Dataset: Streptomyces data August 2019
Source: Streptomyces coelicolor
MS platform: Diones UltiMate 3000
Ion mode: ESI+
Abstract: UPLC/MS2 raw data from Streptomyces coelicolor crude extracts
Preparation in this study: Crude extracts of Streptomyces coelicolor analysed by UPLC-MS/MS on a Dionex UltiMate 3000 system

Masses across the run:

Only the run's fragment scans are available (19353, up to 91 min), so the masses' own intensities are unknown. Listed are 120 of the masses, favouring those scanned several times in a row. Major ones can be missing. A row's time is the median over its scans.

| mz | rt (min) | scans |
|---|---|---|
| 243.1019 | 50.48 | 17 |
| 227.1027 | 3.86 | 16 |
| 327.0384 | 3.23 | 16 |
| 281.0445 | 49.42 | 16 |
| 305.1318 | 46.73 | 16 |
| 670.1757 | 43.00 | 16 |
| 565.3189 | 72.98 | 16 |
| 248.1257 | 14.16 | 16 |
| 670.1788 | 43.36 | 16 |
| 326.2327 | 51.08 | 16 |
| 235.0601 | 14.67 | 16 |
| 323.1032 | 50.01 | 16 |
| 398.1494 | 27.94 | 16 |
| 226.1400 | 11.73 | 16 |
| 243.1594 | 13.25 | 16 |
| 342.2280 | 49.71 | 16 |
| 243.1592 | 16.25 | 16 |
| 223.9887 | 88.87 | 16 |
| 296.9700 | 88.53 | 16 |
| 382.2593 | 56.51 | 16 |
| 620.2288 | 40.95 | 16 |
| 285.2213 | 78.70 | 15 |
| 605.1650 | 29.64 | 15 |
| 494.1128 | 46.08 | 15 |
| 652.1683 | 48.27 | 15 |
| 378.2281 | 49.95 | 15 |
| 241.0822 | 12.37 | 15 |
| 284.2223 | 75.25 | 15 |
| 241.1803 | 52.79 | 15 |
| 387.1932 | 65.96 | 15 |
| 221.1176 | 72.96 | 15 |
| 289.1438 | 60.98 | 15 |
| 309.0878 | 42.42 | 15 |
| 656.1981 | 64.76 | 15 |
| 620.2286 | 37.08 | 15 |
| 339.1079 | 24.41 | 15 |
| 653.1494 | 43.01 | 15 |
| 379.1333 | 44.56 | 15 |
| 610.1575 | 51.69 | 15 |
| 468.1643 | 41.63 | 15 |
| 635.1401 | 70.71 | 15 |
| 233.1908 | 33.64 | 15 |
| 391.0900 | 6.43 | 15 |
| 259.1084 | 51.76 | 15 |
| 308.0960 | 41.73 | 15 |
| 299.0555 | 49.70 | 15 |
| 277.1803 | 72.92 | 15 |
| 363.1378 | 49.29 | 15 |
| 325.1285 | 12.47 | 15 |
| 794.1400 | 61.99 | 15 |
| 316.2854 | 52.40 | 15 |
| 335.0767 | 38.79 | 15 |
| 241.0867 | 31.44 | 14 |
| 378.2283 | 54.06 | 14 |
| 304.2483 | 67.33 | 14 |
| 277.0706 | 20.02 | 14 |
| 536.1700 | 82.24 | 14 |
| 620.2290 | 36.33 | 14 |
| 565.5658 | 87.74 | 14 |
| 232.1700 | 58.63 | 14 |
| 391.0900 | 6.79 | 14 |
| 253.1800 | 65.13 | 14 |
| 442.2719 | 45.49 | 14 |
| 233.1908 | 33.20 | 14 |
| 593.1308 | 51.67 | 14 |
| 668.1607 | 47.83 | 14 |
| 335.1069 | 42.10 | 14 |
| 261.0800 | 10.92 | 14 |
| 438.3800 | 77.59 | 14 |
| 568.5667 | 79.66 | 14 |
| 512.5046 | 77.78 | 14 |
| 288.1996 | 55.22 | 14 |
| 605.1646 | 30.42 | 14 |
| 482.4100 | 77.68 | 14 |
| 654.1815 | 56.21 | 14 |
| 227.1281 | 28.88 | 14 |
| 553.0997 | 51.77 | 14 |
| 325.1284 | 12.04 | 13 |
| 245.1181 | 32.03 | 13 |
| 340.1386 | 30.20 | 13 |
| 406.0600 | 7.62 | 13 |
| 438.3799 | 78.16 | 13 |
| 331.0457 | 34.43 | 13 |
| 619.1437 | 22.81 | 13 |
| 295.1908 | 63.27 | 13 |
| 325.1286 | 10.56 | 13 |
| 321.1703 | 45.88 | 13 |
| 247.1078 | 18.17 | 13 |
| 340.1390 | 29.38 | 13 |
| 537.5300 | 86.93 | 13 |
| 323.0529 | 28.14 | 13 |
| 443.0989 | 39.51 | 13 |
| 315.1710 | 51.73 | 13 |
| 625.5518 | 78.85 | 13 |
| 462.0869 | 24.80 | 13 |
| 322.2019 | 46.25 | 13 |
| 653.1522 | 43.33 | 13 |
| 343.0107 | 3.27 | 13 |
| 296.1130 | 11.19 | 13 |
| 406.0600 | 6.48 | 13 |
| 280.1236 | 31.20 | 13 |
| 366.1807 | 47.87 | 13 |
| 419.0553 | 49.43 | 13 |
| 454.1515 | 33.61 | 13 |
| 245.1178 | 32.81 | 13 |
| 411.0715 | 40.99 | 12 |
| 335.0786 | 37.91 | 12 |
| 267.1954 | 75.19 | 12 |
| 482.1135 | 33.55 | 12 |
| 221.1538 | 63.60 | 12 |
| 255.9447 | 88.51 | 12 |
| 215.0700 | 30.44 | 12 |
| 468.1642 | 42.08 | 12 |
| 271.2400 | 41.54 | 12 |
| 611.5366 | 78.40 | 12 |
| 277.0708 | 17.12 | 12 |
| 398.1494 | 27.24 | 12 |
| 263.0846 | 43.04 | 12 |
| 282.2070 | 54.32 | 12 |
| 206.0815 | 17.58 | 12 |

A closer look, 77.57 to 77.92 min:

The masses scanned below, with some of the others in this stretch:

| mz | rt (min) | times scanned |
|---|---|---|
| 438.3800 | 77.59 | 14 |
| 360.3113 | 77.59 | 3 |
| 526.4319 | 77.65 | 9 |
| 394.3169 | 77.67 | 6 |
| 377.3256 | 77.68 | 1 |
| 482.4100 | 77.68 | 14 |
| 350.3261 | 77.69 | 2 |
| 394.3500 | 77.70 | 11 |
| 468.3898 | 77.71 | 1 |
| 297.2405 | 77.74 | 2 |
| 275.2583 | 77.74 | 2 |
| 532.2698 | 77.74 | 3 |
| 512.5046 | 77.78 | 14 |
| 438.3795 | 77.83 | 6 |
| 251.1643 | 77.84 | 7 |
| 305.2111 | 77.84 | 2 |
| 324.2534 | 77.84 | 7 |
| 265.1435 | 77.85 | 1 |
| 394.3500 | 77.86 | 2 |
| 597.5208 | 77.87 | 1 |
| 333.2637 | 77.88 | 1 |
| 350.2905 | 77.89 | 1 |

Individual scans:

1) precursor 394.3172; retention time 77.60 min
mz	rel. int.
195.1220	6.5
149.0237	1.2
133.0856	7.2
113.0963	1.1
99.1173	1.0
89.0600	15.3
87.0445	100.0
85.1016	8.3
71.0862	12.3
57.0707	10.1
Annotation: C20H44NO6+; most likely C20H40O6 as [M+NH4]+. No structure assigned. Estimated probability 0.97.
Fragment ions: m/z 195.1220 C8H19O5+; m/z 133.0856 C6H13O3+; m/z 89.0600 C4H9O2+; m/z 87.0445 C4H7O2+; m/z 85.1016 C6H13+; m/z 71.0862 C5H11+; m/z 57.0707 C4H9+
Ranked candidates for C20H40O6 [M+NH4]+: 0.21 2-[2-[2-(2-decoxyethoxy)ethoxy]ethoxy]ethyl acetate, CCCCCCCCCCOCCOCCOCCOCCOC(C)=O; 0.79 not listed

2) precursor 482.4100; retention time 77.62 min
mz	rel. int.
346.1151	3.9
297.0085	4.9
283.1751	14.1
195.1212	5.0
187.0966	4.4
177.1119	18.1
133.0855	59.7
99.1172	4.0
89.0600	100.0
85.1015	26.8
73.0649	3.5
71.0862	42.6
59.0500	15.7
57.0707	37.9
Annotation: Low-mass fragments fit 89.0600 C4H9O2+, 85.1015 C6H13+, 71.0862 C5H11+. Often a marker: 89.0600 (polyethylene glycol unit); isomers are possible. No confident formula. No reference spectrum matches.

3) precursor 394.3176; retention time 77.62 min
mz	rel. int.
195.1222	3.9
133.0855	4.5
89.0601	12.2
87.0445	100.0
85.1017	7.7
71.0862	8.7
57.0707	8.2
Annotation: C20H44NO6+; most likely C20H40O6 as [M+NH4]+. No structure assigned. Estimated probability 0.97.
Fragment ions: m/z 133.0855 C6H13O3+; m/z 89.0601 C4H9O2+; m/z 87.0445 C4H7O2+; m/z 85.1017 C6H13+; m/z 71.0862 C5H11+; m/z 57.0707 C4H9+
Ranked candidates for C20H40O6 [M+NH4]+: 0.21 2-[2-[2-(2-decoxyethoxy)ethoxy]ethoxy]ethyl acetate, CCCCCCCCCCOCCOCCOCCOCCOC(C)=O; 0.79 not listed

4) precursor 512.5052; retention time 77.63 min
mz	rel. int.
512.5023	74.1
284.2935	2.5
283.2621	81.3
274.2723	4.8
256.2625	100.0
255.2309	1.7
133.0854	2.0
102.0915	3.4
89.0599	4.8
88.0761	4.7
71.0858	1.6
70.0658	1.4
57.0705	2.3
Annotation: The ion is C32H66NO3+. Estimated probability 0.99.
Fragment ions: m/z 512.5023 C32H66NO3+ (precursor); m/z 283.2621 C18H35O2+; m/z 274.2723 C16H36NO2+; m/z 256.2625 C16H34NO+; m/z 88.0761 C4H10NO+

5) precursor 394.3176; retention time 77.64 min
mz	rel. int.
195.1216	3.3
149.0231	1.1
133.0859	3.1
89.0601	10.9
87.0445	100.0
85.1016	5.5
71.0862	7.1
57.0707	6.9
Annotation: C20H44NO6+; most likely C20H40O6 as [M+NH4]+. No structure assigned. Estimated probability 0.97.
Fragment ions: m/z 89.0601 C4H9O2+; m/z 87.0445 C4H7O2+; m/z 85.1016 C6H13+; m/z 71.0862 C5H11+; m/z 57.0707 C4H9+
Ranked candidates for C20H40O6 [M+NH4]+: 0.21 2-[2-[2-(2-decoxyethoxy)ethoxy]ethoxy]ethyl acetate, CCCCCCCCCCOCCOCCOCCOCCOC(C)=O; 0.79 not listed

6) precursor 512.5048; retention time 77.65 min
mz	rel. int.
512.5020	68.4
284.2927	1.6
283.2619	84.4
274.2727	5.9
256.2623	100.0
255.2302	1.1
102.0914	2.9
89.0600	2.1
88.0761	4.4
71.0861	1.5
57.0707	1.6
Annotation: The ion is C32H66NO3+. Estimated probability 0.99.
Fragment ions: m/z 512.5020 C32H66NO3+ (precursor); m/z 283.2619 C18H35O2+; m/z 274.2727 C16H36NO2+; m/z 256.2623 C16H34NO+; m/z 88.0761 C4H10NO+

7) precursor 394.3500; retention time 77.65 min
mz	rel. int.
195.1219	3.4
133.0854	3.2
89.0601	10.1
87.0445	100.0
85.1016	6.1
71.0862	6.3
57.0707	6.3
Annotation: Tentatively 2-[2-[2-(2-tridecoxyethoxy)ethoxy]ethoxy]ethanol, CCCCCCCCCCCCCOCCOCCOCCOCCO or a related isomer (C21H44O5, [M+NH4]+). Estimated probability 0.56. Class: Organooxygen compounds.
Fragment ions: m/z 87.0445 C4H7O2+; m/z 85.1016 C6H13+; m/z 71.0862 C5H11+; m/z 57.0707 C4H9+

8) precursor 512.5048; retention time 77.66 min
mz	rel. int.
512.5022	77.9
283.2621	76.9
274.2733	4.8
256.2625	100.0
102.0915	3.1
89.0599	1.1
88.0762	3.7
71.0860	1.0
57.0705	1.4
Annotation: The ion is C32H66NO3+. Estimated probability 0.99.
Fragment ions: m/z 512.5022 C32H66NO3+ (precursor); m/z 283.2621 C18H35O2+; m/z 274.2733 C16H36NO2+; m/z 256.2625 C16H34NO+

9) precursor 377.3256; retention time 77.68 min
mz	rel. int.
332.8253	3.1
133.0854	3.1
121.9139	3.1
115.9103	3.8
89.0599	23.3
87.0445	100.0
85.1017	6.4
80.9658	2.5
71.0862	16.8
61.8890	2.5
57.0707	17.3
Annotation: C21H45O5+; most likely C21H44O5 as [M+H]+. No structure assigned. Estimated probability 0.74.
Fragment ions: m/z 87.0445 C4H7O2+; m/z 85.1017 C6H13+; m/z 71.0862 C5H11+; m/z 57.0707 C4H9+
Ranked candidates for C21H44O5 [M+H]+: 0.46 2-[2-[2-(2-tridecoxyethoxy)ethoxy]ethoxy]ethanol, CCCCCCCCCCCCCOCCOCCOCCOCCO; 0.06 2-[2-(2-hydroxyethoxy)ethoxy]-1-pentadecoxyethanol, CCCCCCCCCCCCCCCOC(O)COCCOCCO; 0.48 not listed

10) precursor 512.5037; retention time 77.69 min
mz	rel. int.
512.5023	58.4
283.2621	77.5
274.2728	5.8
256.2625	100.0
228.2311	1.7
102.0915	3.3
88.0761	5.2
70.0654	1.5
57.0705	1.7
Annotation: The ion is C32H66NO3+. Estimated probability 0.99.
Fragment ions: m/z 512.5023 C32H66NO3+ (precursor); m/z 283.2621 C18H35O2+; m/z 274.2728 C16H36NO2+; m/z 256.2625 C16H34NO+; m/z 88.0761 C4H10NO+

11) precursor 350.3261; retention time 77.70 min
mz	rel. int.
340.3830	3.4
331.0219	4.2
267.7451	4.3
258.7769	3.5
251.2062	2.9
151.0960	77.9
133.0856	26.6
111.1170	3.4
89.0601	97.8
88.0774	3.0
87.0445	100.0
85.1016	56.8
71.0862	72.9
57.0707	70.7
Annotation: Tentatively 2-[2-(2-tridecoxyethoxy)ethoxy]ethanol, CCCCCCCCCCCCCOCCOCCOCCO or a related isomer (C19H40O4, [M+NH4]+). Estimated probability 0.55. Class: Organooxygen compounds.
Fragment ions: m/z 151.0960 C6H15O4+; m/z 87.0445 C4H7O2+; m/z 85.1016 C6H13+; m/z 71.0862 C5H11+; m/z 57.0707 C4H9+

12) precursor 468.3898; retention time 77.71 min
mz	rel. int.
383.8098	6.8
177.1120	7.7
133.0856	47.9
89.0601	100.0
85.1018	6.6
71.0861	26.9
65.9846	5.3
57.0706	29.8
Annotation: Tentatively Hexaethylene glycol monododecyl ether, CCCCCCCCCCCCOCCOCCOCCOCCOCCOCCO or a related isomer (C24H50O7, [M+NH4]+). Estimated probability 0.55. Class: Organooxygen compounds.
Fragment ions: m/z 85.1018 C6H13+; m/z 71.0861 C5H11+; m/z 57.0706 C4H9+

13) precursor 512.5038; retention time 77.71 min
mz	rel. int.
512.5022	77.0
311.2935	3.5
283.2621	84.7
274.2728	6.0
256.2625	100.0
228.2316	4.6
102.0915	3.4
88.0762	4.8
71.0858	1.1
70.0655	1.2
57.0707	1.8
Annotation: The ion is C32H66NO3+. Estimated probability 0.99.
Fragment ions: m/z 512.5022 C32H66NO3+ (precursor); m/z 283.2621 C18H35O2+; m/z 274.2728 C16H36NO2+; m/z 256.2625 C16H34NO+; m/z 228.2316 C14H30NO+; m/z 88.0762 C4H10NO+

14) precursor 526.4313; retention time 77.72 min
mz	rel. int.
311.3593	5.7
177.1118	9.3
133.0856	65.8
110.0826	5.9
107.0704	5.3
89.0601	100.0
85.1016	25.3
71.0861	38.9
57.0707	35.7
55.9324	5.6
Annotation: Tentatively CCCCCCCCCCCCCOCCOCCOCCOCCOCCOCCOCCO or a related isomer (C27H56O8, [M+NH4]+). Estimated probability 0.69. Class: Organooxygen compounds.
Fragment ions: m/z 107.0704 C4H11O3+; m/z 85.1016 C6H13+; m/z 71.0861 C5H11+; m/z 57.0707 C4H9+

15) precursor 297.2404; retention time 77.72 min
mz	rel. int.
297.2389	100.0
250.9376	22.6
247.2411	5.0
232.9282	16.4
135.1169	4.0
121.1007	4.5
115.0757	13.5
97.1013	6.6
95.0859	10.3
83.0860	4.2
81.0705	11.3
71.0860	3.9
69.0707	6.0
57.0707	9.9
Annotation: C16H34NaO3+; most likely C16H34O3 as [M+Na]+. No structure assigned. Estimated probability 0.92. Class: Organooxygen compounds. Another ion of the same compound would help confirm this.
Fragment ions: m/z 297.2389 C16H34NaO3+ (precursor); m/z 135.1169 C10H15+; m/z 121.1007 C9H13+; m/z 115.0757 C6H11O2+; m/z 97.1013 C7H13+; m/z 95.0859 C7H11+; m/z 83.0860 C6H11+; m/z 81.0705 C6H9+; m/z 71.0860 C5H11+; m/z 69.0707 C5H9+; m/z 57.0707 C4H9+

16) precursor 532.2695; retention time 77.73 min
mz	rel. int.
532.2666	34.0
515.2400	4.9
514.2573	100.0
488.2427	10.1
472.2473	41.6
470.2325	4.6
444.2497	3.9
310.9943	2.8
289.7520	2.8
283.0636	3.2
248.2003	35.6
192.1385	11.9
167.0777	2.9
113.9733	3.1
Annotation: Best ion formula, uncertain: C32H38NO6+. Another ion of the same compound would help confirm this. Estimated probability 0.63.
Fragment ions: m/z 532.2666 C32H38NO6+ (precursor); m/z 515.2400 C32H35O6+ (loss of NH3); m/z 514.2573 C32H36NO5+ (loss of H2O); m/z 488.2427 C30H34NO5+ (loss of C2H4O); m/z 472.2473 C30H34NO4+ (loss of C2H4O2); m/z 470.2325 C30H32NO4+ (loss of C2H6O2); m/z 248.2003 C16H26NO+; m/z 192.1385 C12H18NO+

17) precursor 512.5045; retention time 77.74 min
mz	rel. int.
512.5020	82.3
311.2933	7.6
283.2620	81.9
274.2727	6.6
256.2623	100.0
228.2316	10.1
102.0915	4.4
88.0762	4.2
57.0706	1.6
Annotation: The ion is C32H66NO3+. Estimated probability 0.99.
Fragment ions: m/z 512.5020 C32H66NO3+ (precursor); m/z 311.2933 C20H39O2+; m/z 283.2620 C18H35O2+; m/z 274.2727 C16H36NO2+; m/z 256.2623 C16H34NO+; m/z 228.2316 C14H30NO+; m/z 102.0915 C5H12NO+; m/z 88.0762 C4H10NO+

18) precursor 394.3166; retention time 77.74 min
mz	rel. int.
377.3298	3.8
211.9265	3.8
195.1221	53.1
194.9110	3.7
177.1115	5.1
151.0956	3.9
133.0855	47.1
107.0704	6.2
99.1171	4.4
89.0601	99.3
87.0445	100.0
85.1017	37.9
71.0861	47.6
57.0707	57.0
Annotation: C20H44NO6+; most likely C20H40O6 as [M+NH4]+. No structure assigned. Estimated probability 0.91. Class: Carboxylic acids and derivatives.
Fragment ions: m/z 195.1221 C8H19O5+; m/z 177.1115 C8H17O4+; m/z 133.0855 C6H13O3+; m/z 107.0704 C4H11O3+; m/z 99.1171 C7H15+; m/z 89.0601 C4H9O2+; m/z 87.0445 C4H7O2+; m/z 85.1017 C6H13+; m/z 71.0861 C5H11+; m/z 57.0707 C4H9+

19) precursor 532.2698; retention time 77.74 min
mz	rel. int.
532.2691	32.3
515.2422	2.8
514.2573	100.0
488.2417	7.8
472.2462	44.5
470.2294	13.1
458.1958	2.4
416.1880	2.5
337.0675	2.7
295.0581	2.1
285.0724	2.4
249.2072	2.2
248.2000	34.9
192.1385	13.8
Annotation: Precursor loses H2O to 514.2573, C2H4O2 to 472.2462. Formula candidates: C24H42N3O8S+, score 0.51. If right, neutral C24H41N3O8S, [M+H]+. Assuming C24H42N3O8S+: assigned ions: 514.2573 C24H40N3O7S+, 488.2417 C22H38N3O7S+, 472.2462 C22H38N3O6S+, 470.2294 C22H36N3O6S+, 248.2000 C16H26NO+, 192.1385 C12H18NO+. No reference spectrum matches.

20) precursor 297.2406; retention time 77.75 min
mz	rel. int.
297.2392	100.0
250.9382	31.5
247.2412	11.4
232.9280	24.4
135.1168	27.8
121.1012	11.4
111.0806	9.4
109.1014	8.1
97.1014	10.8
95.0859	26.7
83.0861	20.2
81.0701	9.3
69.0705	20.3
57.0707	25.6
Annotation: C16H34NaO3+; most likely C16H34O3 as [M+Na]+. No structure assigned. Estimated probability 0.92. Class: Organooxygen compounds. Another ion of the same compound would help confirm this.
Fragment ions: m/z 297.2392 C16H34NaO3+ (precursor); m/z 135.1168 C10H15+; m/z 121.1012 C9H13+; m/z 111.0806 C7H11O+; m/z 109.1014 C8H13+; m/z 97.1014 C7H13+; m/z 95.0859 C7H11+; m/z 83.0861 C6H11+; m/z 81.0701 C6H9+; m/z 69.0705 C5H9+; m/z 57.0707 C4H9+

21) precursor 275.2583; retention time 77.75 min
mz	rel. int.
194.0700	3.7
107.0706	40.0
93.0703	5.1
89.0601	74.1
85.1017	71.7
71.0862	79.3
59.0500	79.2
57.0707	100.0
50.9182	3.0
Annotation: Appears at about the same time as scan 15, and the two masses fit one molecule, C16H34O3, as [M+Na]+ there and [M+H]+ here. That would make the ion C16H35O3+.
Fragment ions: m/z 107.0706 C4H11O3+; m/z 93.0703 C7H9+; m/z 85.1017 C6H13+; m/z 71.0862 C5H11+; m/z 59.0500 C3H7O+; m/z 57.0707 C4H9+
Ranked candidates for C16H34O3 [M+H]+: 0.43 2-(2-dodecoxyethoxy)ethanol, CCCCCCCCCCCCOCCOCCO; 0.05 1-(2-methoxyethoxymethoxy)dodecane, CCCCCCCCCCCCOCOCCOC; 0.04 CCCCCCCCCCCCOCOCC(C)O (in silico); 0.04 CCCCCCCCCCCCOCOCCCO (in silico); 0.44 not listed

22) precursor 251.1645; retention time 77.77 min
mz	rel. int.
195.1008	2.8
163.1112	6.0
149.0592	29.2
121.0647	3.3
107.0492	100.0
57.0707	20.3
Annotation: C15H23O3+; most likely C15H22O3 as [M+H]+. No structure assigned. Estimated probability 1.00.
Fragment ions: m/z 163.1112 C11H15O+ (loss of C4H8O2); m/z 149.0592 C9H9O2+; m/z 107.0492 C7H7O+; m/z 57.0707 C4H9+
Ranked candidates for C15H22O3 [M+H]+: 0.16 ethyl 3-(3-tert-butyl-4-hydroxyphenyl)propanoate, CCOC(=O)CCc1ccc(O)c(C(C)(C)C)c1 (in silico); 0.84 not listed

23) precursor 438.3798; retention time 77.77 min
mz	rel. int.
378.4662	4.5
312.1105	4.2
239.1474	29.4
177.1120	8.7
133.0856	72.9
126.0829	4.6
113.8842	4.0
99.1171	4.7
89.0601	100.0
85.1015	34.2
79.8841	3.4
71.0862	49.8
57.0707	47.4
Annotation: C23H52NO6+; most likely C23H48O6 as [M+NH4]+. No structure assigned. Estimated probability 0.97. Class: Organooxygen compounds.
Fragment ions: m/z 239.1474 C10H23O6+; m/z 99.1171 C7H15+; m/z 85.1015 C6H13+; m/z 71.0862 C5H11+; m/z 57.0707 C4H9+

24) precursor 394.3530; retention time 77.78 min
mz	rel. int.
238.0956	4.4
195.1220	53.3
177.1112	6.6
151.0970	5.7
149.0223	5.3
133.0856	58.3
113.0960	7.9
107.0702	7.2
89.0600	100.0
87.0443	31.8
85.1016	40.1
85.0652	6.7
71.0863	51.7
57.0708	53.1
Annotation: C21H48NO5+; most likely C21H44O5 as [M+NH4]+. No structure assigned. Estimated probability 0.97. Class: Organooxygen compounds.
Fragment ions: m/z 195.1220 C8H19O5+; m/z 151.0970 C6H15O4+; m/z 113.0960 C7H13O+; m/z 107.0702 C4H11O3+; m/z 87.0443 C4H7O2+; m/z 85.1016 C6H13+; m/z 85.0652 C5H9O+; m/z 71.0863 C5H11+; m/z 57.0708 C4H9+

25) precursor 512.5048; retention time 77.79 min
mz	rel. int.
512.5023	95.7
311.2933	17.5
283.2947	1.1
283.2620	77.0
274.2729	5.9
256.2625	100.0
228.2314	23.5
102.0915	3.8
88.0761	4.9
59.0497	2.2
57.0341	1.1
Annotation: The ion is C32H66NO3+. Estimated probability 0.99.
Fragment ions: m/z 512.5023 C32H66NO3+ (precursor); m/z 311.2933 C20H39O2+; m/z 283.2620 C18H35O2+; m/z 274.2729 C16H36NO2+; m/z 256.2625 C16H34NO+; m/z 228.2314 C14H30NO+; m/z 88.0761 C4H10NO+

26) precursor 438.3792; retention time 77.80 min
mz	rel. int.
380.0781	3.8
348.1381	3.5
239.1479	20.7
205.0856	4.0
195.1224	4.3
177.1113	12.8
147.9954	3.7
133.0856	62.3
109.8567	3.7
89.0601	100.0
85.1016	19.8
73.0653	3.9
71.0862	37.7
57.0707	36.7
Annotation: C23H52NO6+; most likely C23H48O6 as [M+NH4]+. No structure assigned. Estimated probability 0.97.
Fragment ions: m/z 239.1479 C10H23O6+; m/z 195.1224 C8H19O5+; m/z 85.1016 C6H13+; m/z 71.0862 C5H11+; m/z 57.0707 C4H9+

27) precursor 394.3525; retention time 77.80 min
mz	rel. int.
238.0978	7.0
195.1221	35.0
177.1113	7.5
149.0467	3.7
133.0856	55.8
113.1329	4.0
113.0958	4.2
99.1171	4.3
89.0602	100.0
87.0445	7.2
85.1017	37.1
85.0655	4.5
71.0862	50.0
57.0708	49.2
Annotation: C21H48NO5+; most likely C21H44O5 as [M+NH4]+. No structure assigned. Estimated probability 0.97.
Fragment ions: m/z 195.1221 C8H19O5+; m/z 113.1329 C8H17+; m/z 113.0958 C7H13O+; m/z 99.1171 C7H15+; m/z 87.0445 C4H7O2+; m/z 85.1017 C6H13+; m/z 85.0655 C5H9O+; m/z 71.0862 C5H11+; m/z 57.0708 C4H9+

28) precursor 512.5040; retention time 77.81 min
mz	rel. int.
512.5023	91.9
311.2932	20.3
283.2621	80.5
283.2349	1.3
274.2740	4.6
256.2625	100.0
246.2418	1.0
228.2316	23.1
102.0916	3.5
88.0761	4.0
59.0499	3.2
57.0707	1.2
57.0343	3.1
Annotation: The ion is C32H66NO3+. Estimated probability 0.99.
Fragment ions: m/z 512.5023 C32H66NO3+ (precursor); m/z 311.2932 C20H39O2+; m/z 283.2621 C18H35O2+; m/z 274.2740 C16H36NO2+; m/z 256.2625 C16H34NO+; m/z 228.2316 C14H30NO+; m/z 88.0761 C4H10NO+

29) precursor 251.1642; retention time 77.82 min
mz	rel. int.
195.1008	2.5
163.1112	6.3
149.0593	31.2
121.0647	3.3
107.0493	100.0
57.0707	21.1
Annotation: C15H23O3+; most likely C15H22O3 as [M+H]+. No structure assigned. Estimated probability 1.00.
Fragment ions: m/z 163.1112 C11H15O+ (loss of C4H8O2); m/z 149.0593 C9H9O2+; m/z 107.0493 C7H7O+; m/z 57.0707 C4H9+
Ranked candidates for C15H22O3 [M+H]+: 0.16 ethyl 3-(3-tert-butyl-4-hydroxyphenyl)propanoate, CCOC(=O)CCc1ccc(O)c(C(C)(C)C)c1 (in silico); 0.84 not listed

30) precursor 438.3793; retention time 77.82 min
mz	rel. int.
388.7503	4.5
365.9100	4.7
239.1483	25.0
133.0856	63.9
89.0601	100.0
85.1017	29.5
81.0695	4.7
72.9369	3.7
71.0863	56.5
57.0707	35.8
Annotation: C23H52NO6+; most likely C23H48O6 as [M+NH4]+. No structure assigned. Estimated probability 0.96. Class: Organooxygen compounds.
Fragment ions: m/z 239.1483 C10H23O6+; m/z 85.1017 C6H13+; m/z 81.0695 C6H9+; m/z 71.0863 C5H11+; m/z 57.0707 C4H9+

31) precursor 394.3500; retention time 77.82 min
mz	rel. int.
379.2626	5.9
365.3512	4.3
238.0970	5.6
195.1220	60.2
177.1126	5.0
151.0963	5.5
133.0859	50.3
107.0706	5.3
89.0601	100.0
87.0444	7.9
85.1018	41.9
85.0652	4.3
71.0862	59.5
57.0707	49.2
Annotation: C21H48NO5+; most likely C21H44O5 as [M+NH4]+. No structure assigned. Estimated probability 0.97.
Fragment ions: m/z 195.1220 C8H19O5+; m/z 151.0963 C6H15O4+; m/z 107.0706 C4H11O3+; m/z 87.0444 C4H7O2+; m/z 85.1018 C6H13+; m/z 85.0652 C5H9O+; m/z 71.0862 C5H11+; m/z 57.0707 C4H9+

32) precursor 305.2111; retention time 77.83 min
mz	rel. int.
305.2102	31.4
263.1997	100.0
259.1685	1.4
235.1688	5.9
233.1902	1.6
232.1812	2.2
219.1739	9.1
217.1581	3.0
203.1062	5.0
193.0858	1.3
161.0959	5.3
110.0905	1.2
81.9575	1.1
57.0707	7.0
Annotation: The ion is C19H29O3+. Estimated probability 1.00.
Fragment ions: m/z 305.2102 C19H29O3+ (precursor); m/z 263.1997 C17H27O2+ (loss of C2H2O); m/z 235.1688 C15H23O2+ (loss of C4H6O); m/z 219.1739 C15H23O+ (loss of C4H6O2); m/z 203.1062 C13H15O2+; m/z 161.0959 C11H13O+; m/z 57.0707 C4H9+

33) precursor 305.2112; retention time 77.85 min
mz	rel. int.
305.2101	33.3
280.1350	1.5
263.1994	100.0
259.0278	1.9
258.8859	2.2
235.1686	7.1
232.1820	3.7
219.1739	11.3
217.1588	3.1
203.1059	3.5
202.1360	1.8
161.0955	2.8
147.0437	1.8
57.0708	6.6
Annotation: The ion is C19H29O3+. Estimated probability 1.00.
Fragment ions: m/z 305.2101 C19H29O3+ (precursor); m/z 263.1994 C17H27O2+ (loss of C2H2O); m/z 235.1686 C15H23O2+ (loss of C4H6O); m/z 219.1739 C15H23O+ (loss of C4H6O2); m/z 57.0708 C4H9+

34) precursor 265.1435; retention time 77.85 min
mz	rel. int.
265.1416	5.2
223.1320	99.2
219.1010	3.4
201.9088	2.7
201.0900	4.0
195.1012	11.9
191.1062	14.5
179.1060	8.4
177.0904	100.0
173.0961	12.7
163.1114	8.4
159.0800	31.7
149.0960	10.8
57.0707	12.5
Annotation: C15H21O4+; most likely C15H20O4 as [M+H]+. No structure assigned. Estimated probability 0.70.
Fragment ions: m/z 265.1416 C15H21O4+ (precursor); m/z 223.1320 C13H19O3+ (loss of C2H2O); m/z 195.1012 C11H15O3+ (loss of C4H6O); m/z 191.1062 C12H15O2+ (loss of C3H6O2); m/z 179.1060 C11H15O2+ (loss of C4H6O2); m/z 177.0904 C11H13O2+ (loss of C4H8O2); m/z 173.0961 C12H13O+ (loss of C3H8O3); m/z 163.1114 C11H15O+; m/z 159.0800 C11H11O+; m/z 149.0960 C10H13O+; m/z 57.0707 C4H9+

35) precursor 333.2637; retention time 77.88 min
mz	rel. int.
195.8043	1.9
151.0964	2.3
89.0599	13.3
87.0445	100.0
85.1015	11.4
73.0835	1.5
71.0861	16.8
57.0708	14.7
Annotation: C18H37O5+; most likely C18H36O5 as [M+H]+. No structure assigned. Estimated probability 0.98.
Fragment ions: m/z 87.0445 C4H7O2+; m/z 85.1015 C6H13+; m/z 71.0861 C5H11+; m/z 57.0708 C4H9+

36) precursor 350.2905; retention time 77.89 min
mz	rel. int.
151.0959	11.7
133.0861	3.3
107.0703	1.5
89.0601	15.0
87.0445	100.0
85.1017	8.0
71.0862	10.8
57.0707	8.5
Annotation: Appears at about the same time as scan 35, and the two masses fit one molecule, C18H36O5, as [M+H]+ there and [M+NH4]+ here. The ion is then C18H40NO5+.
Fragment ions: m/z 151.0959 C6H15O4+; m/z 87.0445 C4H7O2+; m/z 85.1017 C6H13+; m/z 71.0862 C5H11+; m/z 57.0707 C4H9+
Ranked candidates for C18H36O5 [M+NH4]+: 0.19 4-[2-(2-decoxyethoxy)ethoxy]butanoic acid, CCCCCCCCCCOCCOCCOCCCC(=O)O; 0.81 not listed

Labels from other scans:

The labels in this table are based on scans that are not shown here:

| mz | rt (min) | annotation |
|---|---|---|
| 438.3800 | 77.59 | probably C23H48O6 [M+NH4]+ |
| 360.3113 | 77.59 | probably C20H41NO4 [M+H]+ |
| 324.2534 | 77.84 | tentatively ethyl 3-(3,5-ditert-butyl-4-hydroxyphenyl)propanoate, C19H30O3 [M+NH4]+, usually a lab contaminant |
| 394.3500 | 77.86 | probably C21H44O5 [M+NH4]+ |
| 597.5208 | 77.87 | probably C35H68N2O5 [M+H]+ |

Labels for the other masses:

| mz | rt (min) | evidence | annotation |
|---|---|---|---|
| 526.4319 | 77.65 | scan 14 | tentatively CCCCCCCCCCCCCOCCOCCOCCOCCOCCOCCOCCO or an isomer, C27H56O8 [M+NH4]+, usually a lab contaminant |
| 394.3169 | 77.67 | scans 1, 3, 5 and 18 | probably C20H40O6 [M+NH4]+, in a PEG-type series, so probably a contaminant |
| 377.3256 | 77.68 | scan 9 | probably C21H44O5 [M+H]+ |
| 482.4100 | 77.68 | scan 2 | no label |
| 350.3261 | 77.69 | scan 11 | tentatively 2-[2-(2-tridecoxyethoxy)ethoxy]ethanol or an isomer, C19H40O4 [M+NH4]+, usually a lab contaminant |
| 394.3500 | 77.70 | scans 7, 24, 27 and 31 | tentatively 2-[2-[2-(2-tridecoxyethoxy)ethoxy]ethoxy]ethanol or an isomer, C21H44O5 [M+NH4]+, usually a lab contaminant |
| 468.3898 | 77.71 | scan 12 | tentatively Hexaethylene glycol monododecyl ether or an isomer, C24H50O7 [M+NH4]+, usually a lab contaminant |
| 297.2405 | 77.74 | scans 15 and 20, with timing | probably [M+Na]+ of the molecule that gives 275.2583 (C16H34O3) |
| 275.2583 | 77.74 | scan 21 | probably C16H34O3 [M+H]+ |
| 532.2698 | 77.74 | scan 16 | tentatively C32H38NO6+ |
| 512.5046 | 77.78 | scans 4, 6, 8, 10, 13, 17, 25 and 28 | C32H66NO3+ |
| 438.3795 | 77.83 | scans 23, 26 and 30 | probably C23H48O6 [M+NH4]+ |
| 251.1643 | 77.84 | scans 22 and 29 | probably C15H22O3 [M+H]+ |
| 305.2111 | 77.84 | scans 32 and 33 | C19H29O3+ |
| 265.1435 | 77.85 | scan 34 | probably C15H20O4 [M+H]+ |
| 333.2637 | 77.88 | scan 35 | probably C18H36O5 [M+H]+ |
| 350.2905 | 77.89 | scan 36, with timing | probably [M+NH4]+ of the molecule that gives 333.2637 (C18H36O5) |

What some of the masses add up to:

- At 77.74 min, 2 masses probably come from one molecule, C16H34O3: 275.2583 [M+H]+ and 297.2405 [M+Na]+.
- At 77.88 min, 2 masses probably come from one molecule, C18H36O5: 333.2637 [M+H]+ and 350.2905 [M+NH4]+.